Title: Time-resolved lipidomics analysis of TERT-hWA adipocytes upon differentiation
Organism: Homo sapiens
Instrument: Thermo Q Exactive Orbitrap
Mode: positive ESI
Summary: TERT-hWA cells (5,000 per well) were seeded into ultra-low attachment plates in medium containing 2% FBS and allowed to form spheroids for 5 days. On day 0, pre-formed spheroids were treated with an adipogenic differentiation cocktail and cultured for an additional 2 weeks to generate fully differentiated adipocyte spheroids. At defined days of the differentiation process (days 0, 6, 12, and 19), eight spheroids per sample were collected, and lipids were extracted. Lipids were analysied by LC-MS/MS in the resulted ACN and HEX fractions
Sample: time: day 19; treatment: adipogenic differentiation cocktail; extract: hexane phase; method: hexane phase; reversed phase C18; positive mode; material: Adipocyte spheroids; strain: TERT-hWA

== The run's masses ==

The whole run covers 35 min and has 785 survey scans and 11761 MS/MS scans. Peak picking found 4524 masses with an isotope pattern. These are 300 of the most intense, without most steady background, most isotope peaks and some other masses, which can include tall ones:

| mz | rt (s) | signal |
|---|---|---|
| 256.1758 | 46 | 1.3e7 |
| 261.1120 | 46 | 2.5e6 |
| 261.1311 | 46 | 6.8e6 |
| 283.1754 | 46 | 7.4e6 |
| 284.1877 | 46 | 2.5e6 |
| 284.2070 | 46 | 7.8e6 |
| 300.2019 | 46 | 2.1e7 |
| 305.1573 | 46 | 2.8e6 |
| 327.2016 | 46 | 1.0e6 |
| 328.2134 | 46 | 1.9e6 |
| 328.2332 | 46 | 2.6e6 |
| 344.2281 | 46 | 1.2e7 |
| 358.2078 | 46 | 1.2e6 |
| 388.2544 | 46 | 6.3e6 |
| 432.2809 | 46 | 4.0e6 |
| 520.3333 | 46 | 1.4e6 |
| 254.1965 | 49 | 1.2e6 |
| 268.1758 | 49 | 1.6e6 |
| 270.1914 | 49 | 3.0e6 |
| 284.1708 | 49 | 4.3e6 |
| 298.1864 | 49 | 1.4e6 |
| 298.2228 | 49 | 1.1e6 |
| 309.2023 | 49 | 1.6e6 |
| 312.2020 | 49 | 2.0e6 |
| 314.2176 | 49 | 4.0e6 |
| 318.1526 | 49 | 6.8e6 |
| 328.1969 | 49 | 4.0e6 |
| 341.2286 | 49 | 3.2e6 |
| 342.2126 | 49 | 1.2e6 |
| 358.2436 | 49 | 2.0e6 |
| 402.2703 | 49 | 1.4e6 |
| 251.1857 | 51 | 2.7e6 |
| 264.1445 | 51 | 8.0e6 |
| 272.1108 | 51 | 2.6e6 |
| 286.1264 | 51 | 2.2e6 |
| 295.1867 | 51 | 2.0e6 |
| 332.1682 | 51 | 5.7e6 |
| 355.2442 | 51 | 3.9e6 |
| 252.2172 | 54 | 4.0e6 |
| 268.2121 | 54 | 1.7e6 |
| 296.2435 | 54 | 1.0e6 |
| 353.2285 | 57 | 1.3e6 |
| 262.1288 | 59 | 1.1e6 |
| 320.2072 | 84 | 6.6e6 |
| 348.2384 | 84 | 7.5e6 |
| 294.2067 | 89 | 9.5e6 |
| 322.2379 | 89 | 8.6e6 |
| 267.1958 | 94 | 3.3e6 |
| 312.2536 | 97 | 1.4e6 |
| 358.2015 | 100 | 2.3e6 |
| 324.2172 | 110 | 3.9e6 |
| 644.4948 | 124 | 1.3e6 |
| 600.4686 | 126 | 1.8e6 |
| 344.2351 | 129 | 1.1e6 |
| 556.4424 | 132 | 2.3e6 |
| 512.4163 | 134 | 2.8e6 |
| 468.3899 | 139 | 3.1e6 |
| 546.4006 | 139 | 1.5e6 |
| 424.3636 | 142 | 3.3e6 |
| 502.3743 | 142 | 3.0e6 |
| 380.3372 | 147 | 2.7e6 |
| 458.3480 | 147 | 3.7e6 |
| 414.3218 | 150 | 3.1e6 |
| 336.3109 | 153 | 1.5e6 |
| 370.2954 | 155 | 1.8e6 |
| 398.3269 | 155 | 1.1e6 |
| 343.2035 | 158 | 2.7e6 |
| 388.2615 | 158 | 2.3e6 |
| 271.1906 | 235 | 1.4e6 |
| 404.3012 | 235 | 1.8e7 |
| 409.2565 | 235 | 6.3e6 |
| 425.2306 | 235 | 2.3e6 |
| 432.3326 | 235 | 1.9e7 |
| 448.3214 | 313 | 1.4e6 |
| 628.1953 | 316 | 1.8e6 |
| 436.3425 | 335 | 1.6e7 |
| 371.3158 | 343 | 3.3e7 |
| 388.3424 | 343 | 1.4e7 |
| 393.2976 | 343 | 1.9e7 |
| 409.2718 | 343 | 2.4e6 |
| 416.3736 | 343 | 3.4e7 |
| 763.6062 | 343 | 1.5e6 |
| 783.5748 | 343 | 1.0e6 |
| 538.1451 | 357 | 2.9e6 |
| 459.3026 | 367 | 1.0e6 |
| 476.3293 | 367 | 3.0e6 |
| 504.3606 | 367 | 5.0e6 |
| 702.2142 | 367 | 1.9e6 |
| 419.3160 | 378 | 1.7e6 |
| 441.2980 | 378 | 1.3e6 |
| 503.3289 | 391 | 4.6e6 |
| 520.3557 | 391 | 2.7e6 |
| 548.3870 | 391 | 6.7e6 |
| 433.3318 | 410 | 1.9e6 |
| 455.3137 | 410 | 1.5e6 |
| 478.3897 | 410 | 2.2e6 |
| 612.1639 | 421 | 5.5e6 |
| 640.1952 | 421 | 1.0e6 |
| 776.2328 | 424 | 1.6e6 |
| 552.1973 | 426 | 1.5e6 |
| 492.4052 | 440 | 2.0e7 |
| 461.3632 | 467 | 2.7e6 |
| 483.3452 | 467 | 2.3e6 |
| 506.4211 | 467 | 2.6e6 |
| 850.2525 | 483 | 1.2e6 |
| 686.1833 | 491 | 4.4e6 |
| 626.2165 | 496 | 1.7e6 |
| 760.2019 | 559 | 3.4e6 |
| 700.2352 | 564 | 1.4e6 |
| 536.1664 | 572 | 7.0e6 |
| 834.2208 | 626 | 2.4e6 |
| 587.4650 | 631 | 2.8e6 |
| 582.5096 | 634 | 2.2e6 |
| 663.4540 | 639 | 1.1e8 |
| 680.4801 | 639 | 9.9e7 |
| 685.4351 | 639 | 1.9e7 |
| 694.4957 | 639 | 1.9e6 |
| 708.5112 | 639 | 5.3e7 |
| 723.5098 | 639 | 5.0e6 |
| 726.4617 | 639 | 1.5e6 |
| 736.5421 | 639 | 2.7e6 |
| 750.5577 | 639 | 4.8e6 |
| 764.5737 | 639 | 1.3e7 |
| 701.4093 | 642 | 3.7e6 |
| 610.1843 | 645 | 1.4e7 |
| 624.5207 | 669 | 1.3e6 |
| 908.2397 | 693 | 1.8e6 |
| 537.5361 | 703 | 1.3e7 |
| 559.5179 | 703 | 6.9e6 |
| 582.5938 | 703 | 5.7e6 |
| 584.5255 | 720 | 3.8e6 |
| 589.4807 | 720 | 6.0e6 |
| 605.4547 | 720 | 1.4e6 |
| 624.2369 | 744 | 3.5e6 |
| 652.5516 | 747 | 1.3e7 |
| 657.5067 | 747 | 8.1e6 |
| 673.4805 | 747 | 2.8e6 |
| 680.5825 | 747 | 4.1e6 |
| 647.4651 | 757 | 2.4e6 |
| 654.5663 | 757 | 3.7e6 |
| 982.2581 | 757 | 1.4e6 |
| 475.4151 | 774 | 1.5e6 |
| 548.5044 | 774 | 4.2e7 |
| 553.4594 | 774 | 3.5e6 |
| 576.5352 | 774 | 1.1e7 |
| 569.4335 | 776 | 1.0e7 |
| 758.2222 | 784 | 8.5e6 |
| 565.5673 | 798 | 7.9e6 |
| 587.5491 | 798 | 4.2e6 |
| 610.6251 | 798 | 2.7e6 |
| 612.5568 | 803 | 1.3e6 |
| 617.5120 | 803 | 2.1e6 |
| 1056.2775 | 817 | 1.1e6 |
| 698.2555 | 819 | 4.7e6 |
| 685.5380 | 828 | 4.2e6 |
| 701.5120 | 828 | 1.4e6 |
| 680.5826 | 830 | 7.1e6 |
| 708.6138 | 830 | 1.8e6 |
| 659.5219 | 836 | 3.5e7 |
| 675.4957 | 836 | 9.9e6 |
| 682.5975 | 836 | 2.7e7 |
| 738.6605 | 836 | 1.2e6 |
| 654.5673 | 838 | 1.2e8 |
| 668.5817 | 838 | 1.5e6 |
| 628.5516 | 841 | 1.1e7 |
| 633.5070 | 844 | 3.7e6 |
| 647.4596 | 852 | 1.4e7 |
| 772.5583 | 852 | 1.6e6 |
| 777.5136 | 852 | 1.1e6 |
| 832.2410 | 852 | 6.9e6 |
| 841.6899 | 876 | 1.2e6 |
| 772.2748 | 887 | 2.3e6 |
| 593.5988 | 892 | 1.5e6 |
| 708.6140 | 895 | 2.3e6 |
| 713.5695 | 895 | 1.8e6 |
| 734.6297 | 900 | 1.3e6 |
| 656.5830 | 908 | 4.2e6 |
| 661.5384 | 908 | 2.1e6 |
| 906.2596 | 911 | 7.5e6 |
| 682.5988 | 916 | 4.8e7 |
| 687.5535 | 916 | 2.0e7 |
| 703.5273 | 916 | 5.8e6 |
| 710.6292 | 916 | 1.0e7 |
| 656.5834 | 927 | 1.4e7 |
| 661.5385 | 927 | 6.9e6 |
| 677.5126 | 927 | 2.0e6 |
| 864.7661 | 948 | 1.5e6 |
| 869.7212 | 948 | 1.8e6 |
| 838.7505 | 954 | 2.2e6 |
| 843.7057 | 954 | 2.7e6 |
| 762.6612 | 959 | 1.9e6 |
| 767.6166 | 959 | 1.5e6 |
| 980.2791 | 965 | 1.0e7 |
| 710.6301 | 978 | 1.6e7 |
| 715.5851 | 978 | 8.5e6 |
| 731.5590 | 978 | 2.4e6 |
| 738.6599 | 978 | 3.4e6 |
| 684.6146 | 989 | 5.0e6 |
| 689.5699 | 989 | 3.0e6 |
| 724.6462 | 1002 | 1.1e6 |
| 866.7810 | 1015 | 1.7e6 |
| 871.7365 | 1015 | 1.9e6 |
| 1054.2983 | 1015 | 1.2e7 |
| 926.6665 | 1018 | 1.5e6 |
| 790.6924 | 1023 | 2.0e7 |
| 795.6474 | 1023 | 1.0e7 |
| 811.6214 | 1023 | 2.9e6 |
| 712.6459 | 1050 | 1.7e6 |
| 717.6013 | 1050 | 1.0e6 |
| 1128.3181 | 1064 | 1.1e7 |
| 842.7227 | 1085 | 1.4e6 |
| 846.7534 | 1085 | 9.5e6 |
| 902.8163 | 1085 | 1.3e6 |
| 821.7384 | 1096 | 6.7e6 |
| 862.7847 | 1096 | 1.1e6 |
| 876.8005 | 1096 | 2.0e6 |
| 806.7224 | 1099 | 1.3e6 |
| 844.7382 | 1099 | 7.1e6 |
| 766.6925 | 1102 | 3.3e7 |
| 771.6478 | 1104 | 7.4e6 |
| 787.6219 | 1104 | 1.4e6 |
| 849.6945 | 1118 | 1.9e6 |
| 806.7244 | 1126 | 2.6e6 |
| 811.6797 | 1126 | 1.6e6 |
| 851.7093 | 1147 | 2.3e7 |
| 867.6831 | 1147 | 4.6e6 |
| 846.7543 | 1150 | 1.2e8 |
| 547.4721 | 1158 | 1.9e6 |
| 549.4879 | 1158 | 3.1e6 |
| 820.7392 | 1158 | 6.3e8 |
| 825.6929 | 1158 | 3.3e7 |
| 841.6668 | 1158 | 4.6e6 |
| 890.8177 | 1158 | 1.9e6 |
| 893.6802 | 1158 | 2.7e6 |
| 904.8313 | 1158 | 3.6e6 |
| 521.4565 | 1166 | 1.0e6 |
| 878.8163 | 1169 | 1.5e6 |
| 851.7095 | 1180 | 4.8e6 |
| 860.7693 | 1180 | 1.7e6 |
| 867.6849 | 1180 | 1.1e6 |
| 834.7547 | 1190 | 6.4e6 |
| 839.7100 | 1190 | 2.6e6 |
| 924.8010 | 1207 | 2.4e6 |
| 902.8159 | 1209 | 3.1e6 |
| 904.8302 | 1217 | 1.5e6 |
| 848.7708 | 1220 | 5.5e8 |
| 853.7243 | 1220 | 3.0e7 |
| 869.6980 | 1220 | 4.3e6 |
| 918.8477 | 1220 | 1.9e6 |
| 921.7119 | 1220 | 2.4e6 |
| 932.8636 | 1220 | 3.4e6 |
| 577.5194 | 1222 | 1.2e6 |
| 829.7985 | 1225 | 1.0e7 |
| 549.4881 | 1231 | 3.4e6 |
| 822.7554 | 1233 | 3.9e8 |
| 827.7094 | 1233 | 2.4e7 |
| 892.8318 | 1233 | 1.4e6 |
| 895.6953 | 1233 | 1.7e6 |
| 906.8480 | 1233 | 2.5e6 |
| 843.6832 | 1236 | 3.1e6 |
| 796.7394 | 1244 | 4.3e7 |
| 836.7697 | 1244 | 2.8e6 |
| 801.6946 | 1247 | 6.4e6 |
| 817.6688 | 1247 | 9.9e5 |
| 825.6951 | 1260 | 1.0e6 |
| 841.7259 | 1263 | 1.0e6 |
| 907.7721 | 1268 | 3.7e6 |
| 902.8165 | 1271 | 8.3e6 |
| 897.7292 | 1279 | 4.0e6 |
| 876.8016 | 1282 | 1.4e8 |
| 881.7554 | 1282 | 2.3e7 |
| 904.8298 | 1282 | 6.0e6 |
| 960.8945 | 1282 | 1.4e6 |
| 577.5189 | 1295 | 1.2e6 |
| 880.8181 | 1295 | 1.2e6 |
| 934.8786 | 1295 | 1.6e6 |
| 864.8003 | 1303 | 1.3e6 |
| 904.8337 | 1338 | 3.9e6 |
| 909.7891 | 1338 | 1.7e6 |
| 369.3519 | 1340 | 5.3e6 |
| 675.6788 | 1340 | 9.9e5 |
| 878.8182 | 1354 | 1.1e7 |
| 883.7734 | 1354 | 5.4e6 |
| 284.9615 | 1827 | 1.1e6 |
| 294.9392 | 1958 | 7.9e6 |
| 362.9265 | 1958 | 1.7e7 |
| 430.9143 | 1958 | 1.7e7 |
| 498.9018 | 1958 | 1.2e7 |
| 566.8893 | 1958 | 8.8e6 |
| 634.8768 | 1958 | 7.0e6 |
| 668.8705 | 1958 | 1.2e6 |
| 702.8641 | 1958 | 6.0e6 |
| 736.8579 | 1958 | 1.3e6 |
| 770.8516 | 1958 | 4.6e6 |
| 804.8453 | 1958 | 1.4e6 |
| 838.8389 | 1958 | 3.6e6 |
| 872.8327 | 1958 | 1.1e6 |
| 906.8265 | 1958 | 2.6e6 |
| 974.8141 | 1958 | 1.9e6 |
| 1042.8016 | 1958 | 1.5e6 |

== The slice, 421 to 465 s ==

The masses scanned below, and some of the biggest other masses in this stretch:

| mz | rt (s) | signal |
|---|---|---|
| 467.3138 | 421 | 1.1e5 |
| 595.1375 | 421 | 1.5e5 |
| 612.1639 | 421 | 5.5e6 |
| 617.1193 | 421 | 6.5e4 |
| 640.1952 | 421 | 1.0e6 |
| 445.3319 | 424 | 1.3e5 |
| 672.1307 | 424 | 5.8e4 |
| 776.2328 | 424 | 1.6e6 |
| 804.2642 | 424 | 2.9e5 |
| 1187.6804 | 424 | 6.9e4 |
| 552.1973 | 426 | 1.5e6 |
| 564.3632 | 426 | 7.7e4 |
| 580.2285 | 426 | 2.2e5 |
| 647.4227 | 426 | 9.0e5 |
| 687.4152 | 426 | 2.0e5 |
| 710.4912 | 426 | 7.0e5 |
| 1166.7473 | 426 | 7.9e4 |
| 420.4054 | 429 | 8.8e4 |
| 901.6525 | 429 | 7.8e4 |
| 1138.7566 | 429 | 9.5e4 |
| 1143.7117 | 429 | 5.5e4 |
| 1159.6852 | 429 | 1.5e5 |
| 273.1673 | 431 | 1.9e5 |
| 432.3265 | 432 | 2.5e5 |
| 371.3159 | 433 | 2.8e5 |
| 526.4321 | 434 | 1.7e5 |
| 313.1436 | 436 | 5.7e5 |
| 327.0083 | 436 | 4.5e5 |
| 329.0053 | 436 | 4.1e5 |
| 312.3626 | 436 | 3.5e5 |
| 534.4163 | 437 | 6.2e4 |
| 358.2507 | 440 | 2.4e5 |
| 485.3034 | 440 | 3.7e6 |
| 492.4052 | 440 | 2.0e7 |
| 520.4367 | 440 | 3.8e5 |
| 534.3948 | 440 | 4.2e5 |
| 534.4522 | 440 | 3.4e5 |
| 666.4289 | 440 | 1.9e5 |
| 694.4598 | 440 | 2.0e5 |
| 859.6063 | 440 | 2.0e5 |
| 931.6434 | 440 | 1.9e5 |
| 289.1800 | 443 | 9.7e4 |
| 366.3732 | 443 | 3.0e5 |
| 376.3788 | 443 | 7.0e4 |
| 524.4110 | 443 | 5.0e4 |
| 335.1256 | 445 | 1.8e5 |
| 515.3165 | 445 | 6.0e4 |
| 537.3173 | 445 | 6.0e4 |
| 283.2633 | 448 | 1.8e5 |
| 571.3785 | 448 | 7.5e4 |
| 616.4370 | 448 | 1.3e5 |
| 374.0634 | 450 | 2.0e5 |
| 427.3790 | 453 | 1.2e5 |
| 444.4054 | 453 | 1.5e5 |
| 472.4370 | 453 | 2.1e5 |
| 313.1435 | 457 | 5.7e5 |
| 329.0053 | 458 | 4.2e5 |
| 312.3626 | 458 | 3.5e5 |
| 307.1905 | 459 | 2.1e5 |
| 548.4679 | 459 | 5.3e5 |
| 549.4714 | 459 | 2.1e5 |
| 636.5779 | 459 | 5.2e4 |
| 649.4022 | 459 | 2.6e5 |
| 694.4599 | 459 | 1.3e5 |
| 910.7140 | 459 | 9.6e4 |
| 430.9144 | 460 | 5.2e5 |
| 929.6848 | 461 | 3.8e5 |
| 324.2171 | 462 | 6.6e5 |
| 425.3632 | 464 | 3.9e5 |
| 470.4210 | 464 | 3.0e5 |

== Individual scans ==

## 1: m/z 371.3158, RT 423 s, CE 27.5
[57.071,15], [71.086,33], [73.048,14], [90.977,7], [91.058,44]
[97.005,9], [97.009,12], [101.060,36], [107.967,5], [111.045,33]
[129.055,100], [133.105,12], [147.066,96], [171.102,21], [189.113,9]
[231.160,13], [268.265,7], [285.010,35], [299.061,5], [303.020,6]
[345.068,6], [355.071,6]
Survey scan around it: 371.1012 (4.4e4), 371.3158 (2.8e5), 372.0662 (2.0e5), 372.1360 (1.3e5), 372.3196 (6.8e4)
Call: Tentatively Di(2-ethylhexyl) adipate, CCCCC(CC)COC(=O)CCCCC(=O)OCC(CC)CCCC (C22H42O4, [M+H]+). Likely class: Fatty Acyls.
Ranked candidates for C22H42O4 [M+H]+: Di(2-ethylhexyl) adipate, CCCCC(CC)COC(=O)CCCCC(=O)OCC(CC)CCCC (66%); Dioctyl adipate, CCCCCCCCOC(=O)CCCCC(=O)OCCCCCCCC (8%); other (26%)
Fragment ions: 231.160 C12H23O4+; 189.113 C9H17O4+; 171.102 C9H15O3+; 147.066 C6H11O4+; 129.055 C6H9O3+; 111.045 C6H7O2+; 101.060 C5H9O2+; 71.086 C5H11+; 57.071 C4H9+

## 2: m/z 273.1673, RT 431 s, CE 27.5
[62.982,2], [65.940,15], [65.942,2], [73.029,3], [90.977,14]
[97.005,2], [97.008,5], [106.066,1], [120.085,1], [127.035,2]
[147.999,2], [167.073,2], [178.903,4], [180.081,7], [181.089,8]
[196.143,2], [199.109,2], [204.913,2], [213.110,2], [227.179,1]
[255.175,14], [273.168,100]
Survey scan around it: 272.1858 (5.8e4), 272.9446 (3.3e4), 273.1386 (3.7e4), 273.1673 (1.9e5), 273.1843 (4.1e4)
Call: Ion formula C12H26NaO5+; adduct and structure open. Another ion of the same compound would help confirm this.

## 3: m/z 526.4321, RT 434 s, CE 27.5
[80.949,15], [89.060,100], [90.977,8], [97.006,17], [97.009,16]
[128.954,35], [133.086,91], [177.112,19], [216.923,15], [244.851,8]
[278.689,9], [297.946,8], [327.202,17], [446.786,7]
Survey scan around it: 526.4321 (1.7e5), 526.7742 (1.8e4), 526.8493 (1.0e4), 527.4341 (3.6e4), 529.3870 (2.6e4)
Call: Best ion formula, uncertain: C27H60NO8+. The call may need more than this one scan.
Ranked candidates for C27H56O8 [M+NH4]+: CCCCCCCCCCCCCOCCOCCOCCOCCOCCOCCOCCO (28%); CC(C)CCCCCCCCCCOCCOCCOCCOCCOCCOCCOCCO (3%); other (69%)
Fragment ions: 327.202 C14H31O8+

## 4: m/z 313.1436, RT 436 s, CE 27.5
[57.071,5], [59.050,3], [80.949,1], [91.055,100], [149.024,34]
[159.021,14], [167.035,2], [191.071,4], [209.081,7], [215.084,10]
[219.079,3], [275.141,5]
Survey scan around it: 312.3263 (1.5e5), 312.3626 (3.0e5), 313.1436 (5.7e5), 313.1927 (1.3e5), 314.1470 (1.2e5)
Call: [M+H]+ of C19H20O4; probably Benzyl butyl phthalate, CCCCOC(=O)c1ccccc1C(=O)OCc1ccccc1 or a near isomer. Likely class: Benzene and substituted derivatives.
Fragment ions: 209.081 C11H13O4+; 191.071 C11H11O3+; 149.024 C8H5O3+; 91.055 C7H7+; 57.071 C4H9+

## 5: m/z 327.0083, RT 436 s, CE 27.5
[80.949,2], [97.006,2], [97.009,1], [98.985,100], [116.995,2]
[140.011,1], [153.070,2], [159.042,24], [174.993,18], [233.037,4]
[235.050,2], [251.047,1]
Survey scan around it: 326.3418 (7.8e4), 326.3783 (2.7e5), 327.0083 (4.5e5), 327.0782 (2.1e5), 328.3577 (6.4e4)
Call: Best ion formula, uncertain: C9H19Cl3O4P+.

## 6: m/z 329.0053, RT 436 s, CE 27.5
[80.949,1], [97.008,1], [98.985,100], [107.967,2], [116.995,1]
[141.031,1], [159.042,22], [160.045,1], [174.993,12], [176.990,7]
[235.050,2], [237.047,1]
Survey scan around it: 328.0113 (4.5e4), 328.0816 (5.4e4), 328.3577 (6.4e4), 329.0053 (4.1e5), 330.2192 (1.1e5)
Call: Best ion formula, uncertain: C9H19Cl3O4P+. The selected precursor is its M+2 isotope peak.

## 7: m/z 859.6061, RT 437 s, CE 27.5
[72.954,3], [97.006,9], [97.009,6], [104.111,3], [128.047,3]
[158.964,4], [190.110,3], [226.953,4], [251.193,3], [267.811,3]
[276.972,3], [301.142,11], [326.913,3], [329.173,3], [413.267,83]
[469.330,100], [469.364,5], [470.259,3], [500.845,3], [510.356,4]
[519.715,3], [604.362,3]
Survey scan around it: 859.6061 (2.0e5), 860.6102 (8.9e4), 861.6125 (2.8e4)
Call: [2M+Na]+ of C26H42O4; a weak lead is Diisononyl phthalate, CC(C)CCCCCCOC(=O)c1ccccc1C(=O)OCCCCCCC(C)C or something close to it. Another ion of the same compound would help confirm this.
Fragment ions: 469.330 C28H46NaO4+; 413.267 C24H38NaO4+; 301.142 C16H22NaO4+

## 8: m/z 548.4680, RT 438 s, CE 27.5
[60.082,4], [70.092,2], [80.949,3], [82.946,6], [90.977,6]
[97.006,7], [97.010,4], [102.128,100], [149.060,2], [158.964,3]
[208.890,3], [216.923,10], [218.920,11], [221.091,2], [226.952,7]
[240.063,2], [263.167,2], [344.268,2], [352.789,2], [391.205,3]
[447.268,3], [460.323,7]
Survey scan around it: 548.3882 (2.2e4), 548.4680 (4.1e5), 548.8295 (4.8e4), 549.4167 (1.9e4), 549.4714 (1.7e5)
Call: Low-mass fragments fit 102.128 C6H16N+. Formula candidates: C34H62NO4+ 0.10.

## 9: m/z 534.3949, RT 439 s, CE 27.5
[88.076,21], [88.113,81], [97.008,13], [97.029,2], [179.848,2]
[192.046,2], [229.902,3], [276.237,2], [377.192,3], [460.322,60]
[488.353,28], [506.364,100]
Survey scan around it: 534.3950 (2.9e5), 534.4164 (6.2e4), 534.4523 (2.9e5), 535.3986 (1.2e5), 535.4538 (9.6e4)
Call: Precursor loses C2H4 to 506.364. Formula candidates: C35H52NO3+ 0.89. Assuming C35H52NO3+: assigned ions: 506.364 C33H48NO3+, 488.353 C33H46NO2+, 460.322 C31H42NO2+, 88.113 C5H14N+, 88.076 C4H10NO+. The spectrum may be mixed.

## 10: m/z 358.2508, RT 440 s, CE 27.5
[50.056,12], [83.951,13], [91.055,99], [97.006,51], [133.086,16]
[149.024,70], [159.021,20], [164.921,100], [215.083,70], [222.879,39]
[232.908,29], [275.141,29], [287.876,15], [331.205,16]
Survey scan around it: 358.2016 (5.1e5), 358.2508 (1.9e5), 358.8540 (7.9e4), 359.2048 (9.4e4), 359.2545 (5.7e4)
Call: Low-mass fragments fit 133.086 C6H13O3+, 91.055 C7H7+. Often a marker: 133.086 (polyethylene glycol unit), 91.055 (benzyl or tropylium); isomers are possible. The spectrum may be mixed.

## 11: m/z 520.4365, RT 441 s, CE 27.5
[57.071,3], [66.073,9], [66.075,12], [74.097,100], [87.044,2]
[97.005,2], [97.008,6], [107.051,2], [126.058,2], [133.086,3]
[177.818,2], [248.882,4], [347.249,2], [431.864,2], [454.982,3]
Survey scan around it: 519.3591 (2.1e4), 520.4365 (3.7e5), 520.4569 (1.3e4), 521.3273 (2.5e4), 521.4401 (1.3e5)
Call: Low-mass fragments fit 74.097 C4H12N+. Formula candidates: C32H58NO4+ 0.78.

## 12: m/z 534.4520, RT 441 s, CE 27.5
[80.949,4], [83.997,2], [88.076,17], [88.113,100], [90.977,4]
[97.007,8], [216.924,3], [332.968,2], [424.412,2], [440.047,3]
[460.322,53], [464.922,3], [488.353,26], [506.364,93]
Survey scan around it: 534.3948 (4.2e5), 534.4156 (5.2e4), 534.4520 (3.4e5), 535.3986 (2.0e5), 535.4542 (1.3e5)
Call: Low-mass fragments fit 88.113 C5H14N+, 88.076 C4H10NO+. The spectrum may be mixed.

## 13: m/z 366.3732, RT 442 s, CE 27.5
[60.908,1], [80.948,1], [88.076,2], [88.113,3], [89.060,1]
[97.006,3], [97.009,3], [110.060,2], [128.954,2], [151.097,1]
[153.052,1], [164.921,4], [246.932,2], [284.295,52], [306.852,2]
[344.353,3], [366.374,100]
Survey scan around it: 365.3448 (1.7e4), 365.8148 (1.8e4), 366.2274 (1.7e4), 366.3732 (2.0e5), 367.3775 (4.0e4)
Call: Formula candidates: C24H48NO+ 0.72. If right, neutral C24H47NO, [M+H]+. Assuming C24H48NO+: fragment formulas: 284.295 C18H38NO+, 88.113 C5H14N+.

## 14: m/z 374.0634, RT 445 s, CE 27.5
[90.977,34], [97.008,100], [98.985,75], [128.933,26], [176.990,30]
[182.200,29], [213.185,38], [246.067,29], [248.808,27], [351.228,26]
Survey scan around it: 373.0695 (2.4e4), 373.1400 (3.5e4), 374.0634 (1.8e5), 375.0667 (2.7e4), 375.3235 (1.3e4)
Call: Reads as inorganic or metal-containing ion. This scan alone may not settle the call.

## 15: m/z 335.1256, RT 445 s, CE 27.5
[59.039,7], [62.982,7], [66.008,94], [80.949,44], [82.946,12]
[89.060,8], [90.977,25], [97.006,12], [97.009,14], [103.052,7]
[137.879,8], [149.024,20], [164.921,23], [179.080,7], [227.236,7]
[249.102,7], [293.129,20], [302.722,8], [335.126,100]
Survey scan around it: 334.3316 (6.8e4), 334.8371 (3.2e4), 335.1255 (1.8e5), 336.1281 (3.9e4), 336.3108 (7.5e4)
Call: Ion formula C19H20NaO4+; adduct and structure open. Another ion of the same compound would help confirm this.

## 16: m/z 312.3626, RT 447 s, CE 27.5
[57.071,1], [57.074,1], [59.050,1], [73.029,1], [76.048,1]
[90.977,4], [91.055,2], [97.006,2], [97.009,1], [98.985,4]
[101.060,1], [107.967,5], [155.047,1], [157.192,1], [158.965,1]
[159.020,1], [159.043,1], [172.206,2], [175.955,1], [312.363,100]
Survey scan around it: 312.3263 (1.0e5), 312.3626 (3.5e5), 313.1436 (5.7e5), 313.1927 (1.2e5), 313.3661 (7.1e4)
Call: Low-mass fragments fit 172.206 C11H26N+, 101.060 C5H9O2+, 91.055 C7H7+, 73.029 C3H5O2+, 59.050 C3H7O+. Often a marker: 91.055 (benzyl or tropylium); isomers are possible.

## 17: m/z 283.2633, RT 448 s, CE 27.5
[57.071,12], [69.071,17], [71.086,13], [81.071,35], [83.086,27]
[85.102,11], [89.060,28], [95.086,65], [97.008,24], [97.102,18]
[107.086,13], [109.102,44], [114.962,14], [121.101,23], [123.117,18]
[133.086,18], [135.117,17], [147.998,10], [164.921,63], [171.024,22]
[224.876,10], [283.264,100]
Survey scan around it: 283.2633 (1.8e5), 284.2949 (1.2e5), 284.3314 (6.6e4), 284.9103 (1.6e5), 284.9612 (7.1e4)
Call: Likely formula C18H34O2 ([M+H]+, ion C18H35O2+).
Fragment ions: 283.264 C18H35O2+ (precursor); 135.117 C10H15+; 123.117 C9H15+; 121.101 C9H13+; 109.102 C8H13+; 107.086 C8H11+; 97.102 C7H13+; 95.086 C7H11+; 85.102 C6H13+; 83.086 C6H11+; 81.071 C6H9+; 71.086 C5H11+; 69.071 C5H9+; 57.071 C4H9+

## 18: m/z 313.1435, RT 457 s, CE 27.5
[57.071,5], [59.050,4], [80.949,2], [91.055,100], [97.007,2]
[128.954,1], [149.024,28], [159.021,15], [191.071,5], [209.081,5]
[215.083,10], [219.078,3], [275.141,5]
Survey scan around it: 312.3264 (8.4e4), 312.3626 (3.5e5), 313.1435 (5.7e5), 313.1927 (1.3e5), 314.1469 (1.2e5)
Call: [M+H]+ of C19H20O4; probably Benzyl butyl phthalate, CCCCOC(=O)c1ccccc1C(=O)OCc1ccccc1 or a near isomer. Likely class: Benzene and substituted derivatives.
Fragment ions: 209.081 C11H13O4+; 191.071 C11H11O3+; 149.024 C8H5O3+; 91.055 C7H7+; 57.071 C4H9+

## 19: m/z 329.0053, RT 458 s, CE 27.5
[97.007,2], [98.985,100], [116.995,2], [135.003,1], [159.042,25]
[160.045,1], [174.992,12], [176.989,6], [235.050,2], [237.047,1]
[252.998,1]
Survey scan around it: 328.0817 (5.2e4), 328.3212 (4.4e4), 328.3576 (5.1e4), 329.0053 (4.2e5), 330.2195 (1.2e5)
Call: Best ion formula, uncertain: C9H19Cl3O4P+. The selected precursor is its M+2 isotope peak.

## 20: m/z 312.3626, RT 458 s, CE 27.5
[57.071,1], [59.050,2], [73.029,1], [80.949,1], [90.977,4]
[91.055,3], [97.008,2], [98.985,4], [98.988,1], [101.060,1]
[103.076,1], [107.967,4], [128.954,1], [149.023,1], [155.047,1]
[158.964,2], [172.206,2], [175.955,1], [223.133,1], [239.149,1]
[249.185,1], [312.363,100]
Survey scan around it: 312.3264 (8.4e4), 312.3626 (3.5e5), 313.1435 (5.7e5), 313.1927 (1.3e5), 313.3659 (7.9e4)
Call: Best ion formula, uncertain: C21H46N+. The call may need more than this one scan.

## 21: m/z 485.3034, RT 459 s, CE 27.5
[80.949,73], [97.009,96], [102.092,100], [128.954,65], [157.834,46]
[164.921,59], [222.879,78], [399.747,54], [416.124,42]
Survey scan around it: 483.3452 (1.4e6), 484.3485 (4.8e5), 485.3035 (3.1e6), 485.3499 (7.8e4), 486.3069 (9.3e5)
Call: Best ion formula, uncertain: C28H46KO4+. Another ion of the same compound would help confirm this.

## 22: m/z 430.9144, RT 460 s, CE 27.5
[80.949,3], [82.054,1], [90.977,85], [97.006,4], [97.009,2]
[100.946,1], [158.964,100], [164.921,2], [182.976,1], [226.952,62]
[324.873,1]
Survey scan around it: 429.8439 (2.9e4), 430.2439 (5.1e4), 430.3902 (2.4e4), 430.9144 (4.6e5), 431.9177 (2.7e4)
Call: Reads as salt cluster ion.

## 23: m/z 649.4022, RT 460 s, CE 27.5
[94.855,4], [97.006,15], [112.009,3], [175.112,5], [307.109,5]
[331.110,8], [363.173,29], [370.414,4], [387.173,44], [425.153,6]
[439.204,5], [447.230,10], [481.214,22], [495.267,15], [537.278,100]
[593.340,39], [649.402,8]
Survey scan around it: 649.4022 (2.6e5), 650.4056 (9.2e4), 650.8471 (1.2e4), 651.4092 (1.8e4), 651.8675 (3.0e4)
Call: Precursor loses C4H8 to 593.340. Formula candidates: C42H53N2O4+ 0.13.

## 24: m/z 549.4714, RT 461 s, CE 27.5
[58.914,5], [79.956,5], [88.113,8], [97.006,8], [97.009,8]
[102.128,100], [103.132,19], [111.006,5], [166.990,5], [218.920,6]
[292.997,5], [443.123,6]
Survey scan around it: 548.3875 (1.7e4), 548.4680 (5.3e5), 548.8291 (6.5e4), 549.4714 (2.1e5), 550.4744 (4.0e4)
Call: Low-mass fragments fit 102.128 C6H16N+, 88.113 C5H14N+.

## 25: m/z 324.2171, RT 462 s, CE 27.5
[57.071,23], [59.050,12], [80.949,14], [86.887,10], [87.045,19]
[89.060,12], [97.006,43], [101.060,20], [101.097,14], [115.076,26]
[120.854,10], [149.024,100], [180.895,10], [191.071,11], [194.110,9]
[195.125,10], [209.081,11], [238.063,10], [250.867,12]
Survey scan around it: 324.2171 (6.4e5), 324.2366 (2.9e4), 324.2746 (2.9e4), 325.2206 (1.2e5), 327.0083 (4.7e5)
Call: Likely formula C18H26O4 ([M+NH4]+, ion C18H30NO4+). Likely class: Benzene and substituted derivatives.
Ranked candidates for C18H26O4 [M+NH4]+: 2-O-heptyl 1-O-propyl benzene-1,2-dicarboxylate, CCCCCCCOC(=O)c1ccccc1C(=O)OCCC (16%); CCCOC(=O)c1ccccc1C(=O)OC(C(C)C)C(C)C (6%); 4-O-heptyl 1-O-propyl benzene-1,4-dicarboxylate, CCCCCCCOC(=O)c1ccc(C(=O)OCCC)cc1 (5%); 3-O-heptyl 1-O-propyl benzene-1,3-dicarboxylate, CCCCCCCOC(=O)c1cccc(C(=O)OCCC)c1 (3%); other (70%)
Fragment ions: 209.081 C11H13O4+; 149.024 C8H5O3+; 115.076 C6H11O2+; 101.097 C6H13O+; 101.060 C5H9O2+; 87.045 C4H7O2+; 59.050 C3H7O+; 57.071 C4H9+

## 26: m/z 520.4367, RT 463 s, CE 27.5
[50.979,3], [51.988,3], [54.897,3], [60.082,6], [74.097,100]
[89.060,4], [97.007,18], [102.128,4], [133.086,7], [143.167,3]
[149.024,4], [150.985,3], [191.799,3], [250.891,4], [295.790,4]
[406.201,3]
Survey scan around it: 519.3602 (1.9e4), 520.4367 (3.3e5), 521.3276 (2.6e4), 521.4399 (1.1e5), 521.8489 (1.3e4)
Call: Formula candidates: C32H58NO4+ 0.86. Assuming C32H58NO4+: fragment formulas: 74.097 C4H12N+, 60.082 C3H10N+.

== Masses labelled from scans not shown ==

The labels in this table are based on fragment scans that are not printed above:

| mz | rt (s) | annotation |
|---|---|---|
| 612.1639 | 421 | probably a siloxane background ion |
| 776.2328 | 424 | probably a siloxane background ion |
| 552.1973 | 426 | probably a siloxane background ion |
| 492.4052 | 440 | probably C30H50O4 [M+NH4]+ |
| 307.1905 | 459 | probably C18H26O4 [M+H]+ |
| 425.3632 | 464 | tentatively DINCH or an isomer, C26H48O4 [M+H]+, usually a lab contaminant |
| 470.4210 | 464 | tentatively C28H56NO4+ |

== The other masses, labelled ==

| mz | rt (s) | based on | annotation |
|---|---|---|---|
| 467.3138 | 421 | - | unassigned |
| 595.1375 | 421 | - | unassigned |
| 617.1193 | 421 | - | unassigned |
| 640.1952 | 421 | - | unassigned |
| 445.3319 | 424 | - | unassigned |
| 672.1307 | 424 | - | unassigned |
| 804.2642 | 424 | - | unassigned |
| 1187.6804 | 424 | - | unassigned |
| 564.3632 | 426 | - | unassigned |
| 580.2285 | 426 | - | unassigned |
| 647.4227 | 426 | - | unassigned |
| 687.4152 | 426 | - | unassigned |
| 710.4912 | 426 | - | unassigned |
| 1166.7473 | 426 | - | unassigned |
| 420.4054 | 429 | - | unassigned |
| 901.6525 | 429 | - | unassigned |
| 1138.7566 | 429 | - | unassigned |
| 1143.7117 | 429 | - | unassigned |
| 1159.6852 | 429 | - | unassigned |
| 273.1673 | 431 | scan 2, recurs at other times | probably C12H26NaO5+ (perhaps background, or a peak's tail) |
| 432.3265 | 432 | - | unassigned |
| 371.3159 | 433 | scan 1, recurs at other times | tentatively Di(2-ethylhexyl) adipate, C22H42O4 [M+H]+, usually a lab contaminant (perhaps background, or a peak's tail) |
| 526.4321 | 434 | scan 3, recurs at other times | tentatively C27H60NO8+ (perhaps background, or a peak's tail) |
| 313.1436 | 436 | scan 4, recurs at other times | likely Benzyl butyl phthalate or an isomer, C19H20O4 [M+H]+, usually a lab contaminant (perhaps background, or a peak's tail) |
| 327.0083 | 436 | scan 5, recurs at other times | tentatively C9H19Cl3O4P+ (perhaps background, or a peak's tail) |
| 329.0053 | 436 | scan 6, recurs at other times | perhaps an isotope peak of C9H19Cl3O4P+ (perhaps background, or a peak's tail) |
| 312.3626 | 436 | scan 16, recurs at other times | unassigned (perhaps background, or a peak's tail) |
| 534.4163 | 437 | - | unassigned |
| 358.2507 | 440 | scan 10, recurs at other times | unassigned (perhaps background, or a peak's tail) |
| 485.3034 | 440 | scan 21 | tentatively C28H46KO4+ |
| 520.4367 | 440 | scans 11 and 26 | unassigned |
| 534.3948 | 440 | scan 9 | unassigned |
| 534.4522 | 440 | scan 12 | unassigned |
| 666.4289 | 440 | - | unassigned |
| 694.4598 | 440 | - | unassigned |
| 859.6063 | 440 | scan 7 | tentatively Diisononyl phthalate or an isomer, C26H42O4 [2M+Na]+, usually a lab contaminant |
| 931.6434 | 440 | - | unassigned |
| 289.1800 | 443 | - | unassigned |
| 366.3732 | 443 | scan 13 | unassigned |
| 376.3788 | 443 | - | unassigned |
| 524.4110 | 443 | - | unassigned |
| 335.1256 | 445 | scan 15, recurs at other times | probably C19H20NaO4+ (perhaps background, or a peak's tail) |
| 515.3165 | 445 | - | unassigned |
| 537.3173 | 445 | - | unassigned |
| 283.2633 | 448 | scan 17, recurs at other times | probably C18H34O2 [M+H]+ (perhaps background, or a peak's tail) |
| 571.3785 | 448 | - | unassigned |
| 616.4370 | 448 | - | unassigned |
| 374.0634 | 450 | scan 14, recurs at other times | probably an inorganic or metal-containing ion (perhaps background, or a peak's tail) |
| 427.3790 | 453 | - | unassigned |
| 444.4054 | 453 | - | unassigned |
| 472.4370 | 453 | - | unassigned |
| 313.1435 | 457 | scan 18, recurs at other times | likely Benzyl butyl phthalate or an isomer, C19H20O4 [M+H]+, usually a lab contaminant (perhaps background, or a peak's tail) |
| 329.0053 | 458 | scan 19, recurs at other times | perhaps an isotope peak of C9H19Cl3O4P+ (perhaps background, or a peak's tail) |
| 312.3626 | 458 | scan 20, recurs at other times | tentatively C21H46N+ (perhaps background, or a peak's tail) |
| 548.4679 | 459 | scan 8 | unassigned |
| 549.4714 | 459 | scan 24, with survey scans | probably an isotope peak of 548.4679 |
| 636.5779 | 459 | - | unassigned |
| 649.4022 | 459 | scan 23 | unassigned |
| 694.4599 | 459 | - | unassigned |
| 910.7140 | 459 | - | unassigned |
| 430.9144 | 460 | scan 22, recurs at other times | probably a salt cluster ion (perhaps background, or a peak's tail) |
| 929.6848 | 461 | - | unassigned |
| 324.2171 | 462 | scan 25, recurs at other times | probably C18H26O4 [M+NH4]+ (perhaps background, or a peak's tail) |